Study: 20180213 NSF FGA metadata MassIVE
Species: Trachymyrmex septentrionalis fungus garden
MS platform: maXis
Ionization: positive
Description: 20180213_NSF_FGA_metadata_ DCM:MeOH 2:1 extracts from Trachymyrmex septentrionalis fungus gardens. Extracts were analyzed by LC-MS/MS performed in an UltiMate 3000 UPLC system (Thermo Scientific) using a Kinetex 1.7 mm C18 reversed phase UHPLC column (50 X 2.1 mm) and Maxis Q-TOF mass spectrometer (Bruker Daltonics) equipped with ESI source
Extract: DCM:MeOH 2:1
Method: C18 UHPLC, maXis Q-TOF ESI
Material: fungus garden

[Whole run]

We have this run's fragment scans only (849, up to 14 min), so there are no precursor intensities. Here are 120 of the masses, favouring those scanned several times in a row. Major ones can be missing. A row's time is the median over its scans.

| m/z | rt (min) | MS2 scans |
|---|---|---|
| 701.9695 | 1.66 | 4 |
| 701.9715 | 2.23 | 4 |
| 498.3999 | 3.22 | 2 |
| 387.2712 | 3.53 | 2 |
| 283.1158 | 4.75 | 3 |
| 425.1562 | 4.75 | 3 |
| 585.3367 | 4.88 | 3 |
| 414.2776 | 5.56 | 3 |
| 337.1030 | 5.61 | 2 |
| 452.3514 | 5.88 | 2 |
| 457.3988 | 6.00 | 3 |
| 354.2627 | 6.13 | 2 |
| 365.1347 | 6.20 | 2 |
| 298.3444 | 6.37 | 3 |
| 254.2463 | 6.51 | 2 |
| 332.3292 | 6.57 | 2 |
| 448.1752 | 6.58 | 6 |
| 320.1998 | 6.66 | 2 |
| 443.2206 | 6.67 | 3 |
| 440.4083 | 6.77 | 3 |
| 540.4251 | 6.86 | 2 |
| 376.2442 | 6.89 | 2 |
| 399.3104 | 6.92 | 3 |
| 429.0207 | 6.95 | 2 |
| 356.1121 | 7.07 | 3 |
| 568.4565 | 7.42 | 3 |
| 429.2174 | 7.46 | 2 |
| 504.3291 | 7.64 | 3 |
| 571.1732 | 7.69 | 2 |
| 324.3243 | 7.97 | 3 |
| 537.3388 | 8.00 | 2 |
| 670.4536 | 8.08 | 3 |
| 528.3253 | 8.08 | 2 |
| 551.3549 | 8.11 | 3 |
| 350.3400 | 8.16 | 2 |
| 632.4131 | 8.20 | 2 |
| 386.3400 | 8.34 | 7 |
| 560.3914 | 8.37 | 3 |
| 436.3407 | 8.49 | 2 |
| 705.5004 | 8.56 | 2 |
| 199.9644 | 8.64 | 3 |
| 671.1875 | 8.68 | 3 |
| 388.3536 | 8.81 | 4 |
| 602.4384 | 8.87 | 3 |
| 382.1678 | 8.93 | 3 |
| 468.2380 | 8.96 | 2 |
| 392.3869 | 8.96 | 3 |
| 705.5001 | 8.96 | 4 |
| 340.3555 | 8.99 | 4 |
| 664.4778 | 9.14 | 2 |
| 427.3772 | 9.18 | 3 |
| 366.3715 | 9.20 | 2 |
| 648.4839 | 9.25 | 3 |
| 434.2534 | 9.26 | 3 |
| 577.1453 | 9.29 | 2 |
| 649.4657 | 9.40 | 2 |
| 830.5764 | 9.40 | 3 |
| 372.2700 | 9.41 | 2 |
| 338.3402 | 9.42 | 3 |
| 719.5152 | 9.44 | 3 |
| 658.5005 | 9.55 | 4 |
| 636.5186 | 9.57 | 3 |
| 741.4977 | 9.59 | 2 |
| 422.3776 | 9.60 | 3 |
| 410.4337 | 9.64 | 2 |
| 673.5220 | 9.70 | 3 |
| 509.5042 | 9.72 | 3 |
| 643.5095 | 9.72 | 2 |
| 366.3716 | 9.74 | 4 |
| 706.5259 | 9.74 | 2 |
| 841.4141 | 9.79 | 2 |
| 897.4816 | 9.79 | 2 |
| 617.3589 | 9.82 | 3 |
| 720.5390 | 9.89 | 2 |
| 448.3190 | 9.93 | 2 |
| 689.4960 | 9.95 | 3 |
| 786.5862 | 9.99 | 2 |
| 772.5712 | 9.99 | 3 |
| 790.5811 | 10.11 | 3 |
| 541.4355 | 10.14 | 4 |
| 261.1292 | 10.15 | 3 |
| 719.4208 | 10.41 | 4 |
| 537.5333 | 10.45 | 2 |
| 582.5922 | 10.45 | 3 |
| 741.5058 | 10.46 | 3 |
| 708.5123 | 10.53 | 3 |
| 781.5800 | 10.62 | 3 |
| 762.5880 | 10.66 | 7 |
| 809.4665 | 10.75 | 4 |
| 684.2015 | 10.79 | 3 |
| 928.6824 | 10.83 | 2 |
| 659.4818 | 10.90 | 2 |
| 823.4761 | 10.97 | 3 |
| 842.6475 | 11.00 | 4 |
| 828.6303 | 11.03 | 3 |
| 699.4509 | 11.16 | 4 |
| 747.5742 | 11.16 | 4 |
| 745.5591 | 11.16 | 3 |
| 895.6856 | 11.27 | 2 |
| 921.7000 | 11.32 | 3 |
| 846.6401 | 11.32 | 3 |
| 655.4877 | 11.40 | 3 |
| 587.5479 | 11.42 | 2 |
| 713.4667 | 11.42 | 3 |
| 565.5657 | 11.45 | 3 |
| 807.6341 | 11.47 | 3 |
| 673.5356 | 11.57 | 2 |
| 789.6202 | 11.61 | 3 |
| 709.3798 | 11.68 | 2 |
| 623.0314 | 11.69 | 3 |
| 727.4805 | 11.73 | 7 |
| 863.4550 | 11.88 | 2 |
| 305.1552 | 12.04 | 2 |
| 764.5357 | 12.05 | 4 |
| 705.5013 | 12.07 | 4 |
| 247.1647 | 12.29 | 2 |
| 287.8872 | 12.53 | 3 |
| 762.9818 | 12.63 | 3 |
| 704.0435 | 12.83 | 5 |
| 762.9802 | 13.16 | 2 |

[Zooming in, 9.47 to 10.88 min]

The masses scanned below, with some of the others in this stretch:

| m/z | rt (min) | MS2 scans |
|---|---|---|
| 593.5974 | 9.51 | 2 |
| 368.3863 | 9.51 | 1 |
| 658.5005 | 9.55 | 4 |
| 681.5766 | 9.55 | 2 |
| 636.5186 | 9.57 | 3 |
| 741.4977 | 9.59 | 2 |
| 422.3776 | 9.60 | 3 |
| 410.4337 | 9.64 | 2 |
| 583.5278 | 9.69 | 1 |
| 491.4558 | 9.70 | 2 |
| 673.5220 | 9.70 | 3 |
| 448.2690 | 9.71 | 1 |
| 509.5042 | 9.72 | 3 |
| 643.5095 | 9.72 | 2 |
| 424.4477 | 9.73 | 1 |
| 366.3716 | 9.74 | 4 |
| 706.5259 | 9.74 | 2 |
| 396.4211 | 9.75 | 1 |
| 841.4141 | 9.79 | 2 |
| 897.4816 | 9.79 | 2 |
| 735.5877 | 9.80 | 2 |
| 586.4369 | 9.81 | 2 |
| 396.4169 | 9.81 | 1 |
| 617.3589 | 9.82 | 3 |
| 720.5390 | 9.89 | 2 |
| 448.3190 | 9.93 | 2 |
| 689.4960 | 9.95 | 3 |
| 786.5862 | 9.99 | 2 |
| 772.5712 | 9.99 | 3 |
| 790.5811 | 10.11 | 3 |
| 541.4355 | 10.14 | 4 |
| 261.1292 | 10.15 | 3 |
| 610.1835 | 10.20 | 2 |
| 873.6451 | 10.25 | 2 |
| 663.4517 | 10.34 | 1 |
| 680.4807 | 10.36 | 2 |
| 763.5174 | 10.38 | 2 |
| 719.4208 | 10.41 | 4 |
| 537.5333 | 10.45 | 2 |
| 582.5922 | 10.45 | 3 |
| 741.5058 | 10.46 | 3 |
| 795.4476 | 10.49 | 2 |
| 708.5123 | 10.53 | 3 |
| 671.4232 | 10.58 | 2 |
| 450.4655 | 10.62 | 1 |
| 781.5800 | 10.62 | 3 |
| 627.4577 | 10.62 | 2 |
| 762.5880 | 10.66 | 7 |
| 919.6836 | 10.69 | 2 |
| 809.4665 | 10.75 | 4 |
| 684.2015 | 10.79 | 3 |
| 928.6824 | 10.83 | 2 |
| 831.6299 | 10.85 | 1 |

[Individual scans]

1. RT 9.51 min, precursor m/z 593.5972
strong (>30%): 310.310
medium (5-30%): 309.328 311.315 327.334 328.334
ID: Likely CCCCCCCCCCCCCCCCCC(=O)NCCNC(=O)CCCCCCCCCCCCCCCCC or a close isomer (C38H76N2O2, [M+H]+). Confidence 0.73. Class: Fatty Acyls.
Peaks: 309.328: C20H41N2+; 310.310: C20H40NO+; 327.334: C20H43N2O+

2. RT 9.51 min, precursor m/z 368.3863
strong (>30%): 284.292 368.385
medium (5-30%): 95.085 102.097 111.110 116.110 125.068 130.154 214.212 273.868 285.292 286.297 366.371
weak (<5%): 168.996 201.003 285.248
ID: Composition C24H50NO+; not identified further. A better scan would help confirm this. Confidence 0.91.
Peaks: 95.085: C7H11+; 284.292: C18H38NO+ (loss of C6H12); 368.385: C24H50NO+ precursor
Candidates, with the chance of each: N-hexyloctadecanamide, CCCCCCCCCCCCCCCCCC(=O)NCCCCCC as [M+H]+ (0.11); cethexonium, CCCCCCCCCCCCCCCC[N+](C)(C)C1CCCCC1O as [M]+ (0.03); other (0.86)

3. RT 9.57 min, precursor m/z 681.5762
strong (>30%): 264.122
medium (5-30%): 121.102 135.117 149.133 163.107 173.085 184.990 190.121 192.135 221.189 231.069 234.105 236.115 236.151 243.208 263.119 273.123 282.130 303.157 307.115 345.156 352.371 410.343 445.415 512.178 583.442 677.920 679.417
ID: Fragments with one fitting formula: 149.133 C11H17+, 135.117 C10H15+, 121.102 C9H13+.

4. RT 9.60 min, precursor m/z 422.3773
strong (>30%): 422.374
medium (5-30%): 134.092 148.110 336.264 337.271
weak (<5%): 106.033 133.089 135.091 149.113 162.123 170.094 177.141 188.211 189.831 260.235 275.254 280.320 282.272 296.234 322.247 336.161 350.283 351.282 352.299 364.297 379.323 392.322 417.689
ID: Best ion formula, uncertain: C30H48N+.

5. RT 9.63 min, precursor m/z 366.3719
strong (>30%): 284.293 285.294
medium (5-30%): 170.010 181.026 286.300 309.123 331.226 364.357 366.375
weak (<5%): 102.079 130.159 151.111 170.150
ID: Likely N-cyclohexyloctadecanamide, CCCCCCCCCCCCCCCCCC(=O)NC1CCCCC1 or a close isomer (C24H47NO, [M+H]+). A better scan would help confirm this. Confidence 0.73.
Peaks: 130.159: C8H20N+; 151.111: C10H15O+; 284.293: C18H38NO+ (loss of C6H10); 366.375: C24H48NO+ precursor

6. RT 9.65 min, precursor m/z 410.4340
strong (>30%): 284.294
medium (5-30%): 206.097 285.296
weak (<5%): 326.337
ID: Likely formula C27H55NO ([M+H]+, ion C27H56NO+). A better scan would help confirm this. Confidence 0.78.
Peaks: 284.294: C18H38NO+
Candidates for C27H55NO [M+H]+, with the chance of each: N-nonyloctadecanamide, CCCCCCCCCCCCCCCCCC(=O)NCCCCCCCCC (0.27); N-(7-methyloctyl)octadecanamide, CCCCCCCCCCCCCCCCCC(=O)NCCCCCCC(C)C (0.13); other (0.60)

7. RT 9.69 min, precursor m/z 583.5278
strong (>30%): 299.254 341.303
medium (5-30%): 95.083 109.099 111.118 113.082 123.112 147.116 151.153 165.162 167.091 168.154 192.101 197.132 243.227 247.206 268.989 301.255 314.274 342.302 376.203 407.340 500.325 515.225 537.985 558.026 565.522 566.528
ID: Composition C36H71O5+; not identified further. Much of the strong signal is not assigned to this ion.

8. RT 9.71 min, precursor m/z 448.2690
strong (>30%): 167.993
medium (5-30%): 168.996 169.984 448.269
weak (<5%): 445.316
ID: Best ion formula, uncertain: C26H42NOS2+. Confidence 0.61.
Peaks: 167.993: C7H6NS2+; 448.269: C26H42NOS2+ precursor

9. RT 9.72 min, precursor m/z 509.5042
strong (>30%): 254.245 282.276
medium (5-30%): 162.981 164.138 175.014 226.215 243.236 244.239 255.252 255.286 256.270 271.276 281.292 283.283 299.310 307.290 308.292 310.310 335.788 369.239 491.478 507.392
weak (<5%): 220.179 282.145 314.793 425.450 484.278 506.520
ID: Likely N-[2-(tetradecanoylamino)ethyl]hexadecanamide, CCCCCCCCCCCCCCCC(=O)NCCNC(=O)CCCCCCCCCCCCC or a close isomer (C32H64N2O2, [M+H]+). A better scan would help confirm this. Confidence 0.73.
Peaks: 226.215: C14H28NO+; 254.245: C16H32NO+; 271.276: C16H35N2O+; 282.276: C18H36NO+; 308.292: C20H38NO+; 310.310: C20H40NO+

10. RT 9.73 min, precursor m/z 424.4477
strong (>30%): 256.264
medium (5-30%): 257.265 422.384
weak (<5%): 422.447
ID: Likely formula C28H57NO ([M+H]+, ion C28H58NO+). Confidence 0.87.
Peaks: 256.264: C16H34NO+
Candidates for C28H57NO [M+H]+, with the chance of each: N-dodecylhexadecanamide, CCCCCCCCCCCCCCCC(=O)NCCCCCCCCCCCC (0.20); other (0.80)

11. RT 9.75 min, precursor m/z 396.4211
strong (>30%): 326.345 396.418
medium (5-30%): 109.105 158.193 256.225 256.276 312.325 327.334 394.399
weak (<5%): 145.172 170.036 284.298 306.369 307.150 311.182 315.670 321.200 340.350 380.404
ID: Best ion formula, uncertain: C26H54NO+. A better scan would help confirm this.

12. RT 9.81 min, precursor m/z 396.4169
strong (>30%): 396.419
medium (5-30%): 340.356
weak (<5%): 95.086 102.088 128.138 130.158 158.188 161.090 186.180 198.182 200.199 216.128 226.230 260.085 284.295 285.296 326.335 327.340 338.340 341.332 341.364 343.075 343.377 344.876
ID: Likely formula C26H53NO ([M+H]+, ion C26H54NO+). Confidence 0.89. Class: Fatty Acyls.
Peaks: 95.086: C7H11+; 130.158: C8H20N+; 200.199: C12H26NO+; 284.295: C18H38NO+; 338.340: C22H44NO+ (loss of C4H10); 340.356: C22H46NO+ (loss of C4H8); 396.419: C26H54NO+ precursor
Candidates for C26H53NO [M+H]+, with the chance of each: N,N-dibutyloctadecanamide, CCCCCCCCCCCCCCCCCC(=O)N(CCCC)CCCC (0.24); N,N-bis(2-methylpropyl)octadecanamide, CCCCCCCCCCCCCCCCCC(=O)N(CC(C)C)CC(C)C (0.21); N,N-di(butan-2-yl)octadecanamide, CCCCCCCCCCCCCCCCCC(=O)N(C(C)CC)C(C)CC (0.04); other (0.51)

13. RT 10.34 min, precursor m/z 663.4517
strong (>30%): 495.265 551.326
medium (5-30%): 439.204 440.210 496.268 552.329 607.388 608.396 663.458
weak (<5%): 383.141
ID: [M+H]+, C42H63O4P, CC(C)(C)c1ccc(OP(=O)(Oc2ccc(C(C)(C)C)cc2C(C)(C)C)Oc2ccc(C(C)(C)C)cc2C(C)(C)C)c(C(C)(C)C)c1, Tris(2,4-di-tert-butylphenyl)phosphate [level 2]. Compound class: Organic phosphoric acids and derivatives.
Peaks: 383.141: C22H24O4P+; 439.204: C26H32O4P+; 495.265: C30H40O4P+; 551.326: C34H48O4P+; 607.388: C38H56O4P+ (loss of C4H8); 663.458: C42H64O4P+ precursor

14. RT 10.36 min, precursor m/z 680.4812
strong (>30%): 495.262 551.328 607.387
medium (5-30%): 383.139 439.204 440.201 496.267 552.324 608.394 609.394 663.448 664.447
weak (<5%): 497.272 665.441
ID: Elutes with scan 13, and the two masses fit one molecule, C42H63O4P, as [M+H]+ there and [M+NH4]+ here. The ion is then C42H67NO4P+.
Peaks: 383.139: C22H24O4P+; 439.204: C26H32O4P+; 440.201: C25H31NO4P+; 495.262: C30H40O4P+; 551.328: C34H48O4P+; 552.324: C33H47NO4P+; 607.387: C38H56O4P+ (loss of C4H11N); 663.448: C42H64O4P+ (loss of NH3); 664.447: C41H63NO4P+ (loss of CH4)

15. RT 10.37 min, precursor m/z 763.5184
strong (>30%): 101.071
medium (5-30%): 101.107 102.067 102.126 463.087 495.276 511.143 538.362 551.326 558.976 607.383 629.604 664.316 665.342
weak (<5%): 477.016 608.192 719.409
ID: Fragments with one fitting formula: 102.126 C6H16N+, 101.107 C5H13N2+, 101.071 C4H9N2O+.

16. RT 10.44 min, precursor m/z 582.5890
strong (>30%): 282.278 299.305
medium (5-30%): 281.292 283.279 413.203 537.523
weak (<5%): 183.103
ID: [M+NH4]+ of C36H72N2O2; a weak lead is N-[2-(hexadecanoylamino)ethyl]octadecanamide, CCCCCCCCCCCCCCCCCC(=O)NCCNC(=O)CCCCCCCCCCCCCCC or something close to it. A better scan would help confirm this. Confidence 0.67.
Peaks: 282.278: C18H36NO+; 299.305: C18H39N2O+

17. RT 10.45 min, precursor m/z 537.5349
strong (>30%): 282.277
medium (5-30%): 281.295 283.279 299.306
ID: [M+H]+ of C34H68N2O2; a weak lead is N-[2-(hexadecanoylamino)ethyl]hexadecanamide, CCCCCCCCCCCCCCCC(=O)NCCNC(=O)CCCCCCCCCCCCCCC or something close to it. Confidence 0.68. Class: Fatty Acyls.
Peaks: 281.295: C18H37N2+; 282.277: C18H36NO+; 299.306: C18H39N2O+

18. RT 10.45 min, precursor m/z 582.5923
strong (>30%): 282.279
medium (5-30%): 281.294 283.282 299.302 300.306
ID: Best ion formula, uncertain: C36H76N3O2+. Confidence 0.51.
Peaks: 281.294: C18H37N2+; 282.279: C18H36NO+; 299.302: C18H39N2O+
Candidates for C36H72N2O2 [M+NH4]+, with the chance of each: N-[2-(hexadecanoylamino)ethyl]octadecanamide, CCCCCCCCCCCCCCCCCC(=O)NCCNC(=O)CCCCCCCCCCCCCCC (0.43); other (0.57)

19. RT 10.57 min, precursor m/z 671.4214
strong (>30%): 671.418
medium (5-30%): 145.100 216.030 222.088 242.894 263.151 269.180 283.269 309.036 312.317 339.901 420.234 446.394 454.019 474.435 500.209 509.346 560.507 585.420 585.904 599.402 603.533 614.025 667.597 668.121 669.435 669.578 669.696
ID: Precursor loses C3H2O3 to 585.420.

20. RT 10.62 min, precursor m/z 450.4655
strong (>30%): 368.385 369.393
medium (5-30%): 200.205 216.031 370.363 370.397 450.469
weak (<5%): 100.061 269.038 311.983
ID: Composition C30H60NO+; not identified further. Confidence 0.90.
Peaks: 368.385: C24H50NO+ (loss of C6H10); 450.469: C30H60NO+ precursor
Candidates for C30H59NO [M+H]+, with the chance of each: CCCCCCCCCCCCCCCCCCCCCCCC(=O)NC1CCCCC1 (in silico) (0.10); other (0.90)

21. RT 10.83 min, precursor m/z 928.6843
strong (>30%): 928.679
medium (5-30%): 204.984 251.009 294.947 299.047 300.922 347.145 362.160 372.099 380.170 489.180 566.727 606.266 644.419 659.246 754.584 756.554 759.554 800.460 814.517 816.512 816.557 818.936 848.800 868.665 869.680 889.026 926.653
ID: Precursor loses C2H4O2 to 868.665.

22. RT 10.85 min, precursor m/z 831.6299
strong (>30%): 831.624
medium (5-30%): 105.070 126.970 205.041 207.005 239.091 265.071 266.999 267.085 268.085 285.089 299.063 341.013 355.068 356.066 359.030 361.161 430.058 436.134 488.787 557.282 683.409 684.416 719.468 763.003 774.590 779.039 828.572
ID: Fragments with one fitting formula: 105.070 C8H9+.

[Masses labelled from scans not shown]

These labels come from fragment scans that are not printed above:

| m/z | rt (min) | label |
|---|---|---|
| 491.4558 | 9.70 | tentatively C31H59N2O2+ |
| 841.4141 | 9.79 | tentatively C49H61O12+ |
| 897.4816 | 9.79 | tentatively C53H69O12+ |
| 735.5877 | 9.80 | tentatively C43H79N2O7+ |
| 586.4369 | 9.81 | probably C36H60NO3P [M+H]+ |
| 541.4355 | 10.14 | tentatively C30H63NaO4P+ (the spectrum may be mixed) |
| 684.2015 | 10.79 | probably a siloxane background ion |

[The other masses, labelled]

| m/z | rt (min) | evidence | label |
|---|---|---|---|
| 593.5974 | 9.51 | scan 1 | likely CCCCCCCCCCCCCCCCCC(=O)NCCNC(=O)CCCCCCCCCCCCCCCCC or an isomer, C38H76N2O2 [M+H]+, usually a lab contaminant |
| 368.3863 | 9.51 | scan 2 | probably C24H50NO+ |
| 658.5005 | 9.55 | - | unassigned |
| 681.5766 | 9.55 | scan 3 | unassigned |
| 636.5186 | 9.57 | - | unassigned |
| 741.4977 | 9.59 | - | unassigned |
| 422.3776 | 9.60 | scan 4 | tentatively C30H48N+ |
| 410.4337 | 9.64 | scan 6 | probably C27H55NO [M+H]+ |
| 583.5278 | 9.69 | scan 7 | probably C36H71O5+ (the spectrum may be mixed) |
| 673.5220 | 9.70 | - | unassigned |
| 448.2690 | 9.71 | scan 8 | tentatively C26H42NOS2+ |
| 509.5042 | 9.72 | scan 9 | likely N-[2-(tetradecanoylamino)ethyl]hexadecanamide or an isomer, C32H64N2O2 [M+H]+, usually a lab contaminant |
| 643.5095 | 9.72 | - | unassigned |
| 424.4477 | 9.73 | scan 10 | probably C28H57NO [M+H]+ |
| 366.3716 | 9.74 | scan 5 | likely N-cyclohexyloctadecanamide or an isomer, C24H47NO [M+H]+, usually a lab contaminant |
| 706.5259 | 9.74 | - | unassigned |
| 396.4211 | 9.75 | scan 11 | tentatively C26H54NO+ |
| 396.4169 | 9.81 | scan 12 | probably C26H53NO [M+H]+ |
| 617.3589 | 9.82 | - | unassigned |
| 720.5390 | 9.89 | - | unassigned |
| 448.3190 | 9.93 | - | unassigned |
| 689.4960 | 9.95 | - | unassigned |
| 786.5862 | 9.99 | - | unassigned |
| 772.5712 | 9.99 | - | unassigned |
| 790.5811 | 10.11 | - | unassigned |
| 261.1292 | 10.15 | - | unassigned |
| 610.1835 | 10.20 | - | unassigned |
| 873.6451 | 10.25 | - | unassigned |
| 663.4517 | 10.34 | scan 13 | putatively Tris(2,4-di-tert-butylphenyl)phosphate, C42H63O4P [M+H]+, usually a lab contaminant |
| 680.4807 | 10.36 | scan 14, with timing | probably [M+NH4]+ of the molecule that gives 663.4517 (putatively Tris(2,4-di-tert-butylphenyl)phosphate), usually a lab contaminant |
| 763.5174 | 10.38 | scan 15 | unassigned |
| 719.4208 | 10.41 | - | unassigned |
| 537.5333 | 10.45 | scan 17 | tentatively N-[2-(hexadecanoylamino)ethyl]hexadecanamide or an isomer, C34H68N2O2 [M+H]+, usually a lab contaminant |
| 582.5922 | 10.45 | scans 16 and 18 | tentatively N-[2-(hexadecanoylamino)ethyl]octadecanamide or an isomer, C36H72N2O2 [M+NH4]+, usually a lab contaminant |
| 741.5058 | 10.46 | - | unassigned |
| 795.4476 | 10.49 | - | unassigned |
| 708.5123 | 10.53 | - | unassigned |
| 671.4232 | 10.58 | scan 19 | unassigned |
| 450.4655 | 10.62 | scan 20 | C30H60NO+ |
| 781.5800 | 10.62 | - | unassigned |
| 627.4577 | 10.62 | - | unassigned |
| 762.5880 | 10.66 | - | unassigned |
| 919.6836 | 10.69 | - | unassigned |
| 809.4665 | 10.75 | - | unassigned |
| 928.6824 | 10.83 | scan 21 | unassigned |
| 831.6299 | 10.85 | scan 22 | unassigned |

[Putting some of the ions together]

- At 10.34 min, 2 masses probably come from one molecule, putatively Tris(2,4-di-tert-butylphenyl)phosphate (C42H63O4P), usually a lab contaminant: 663.4517 [M+H]+ and 680.4807 [M+NH4]+.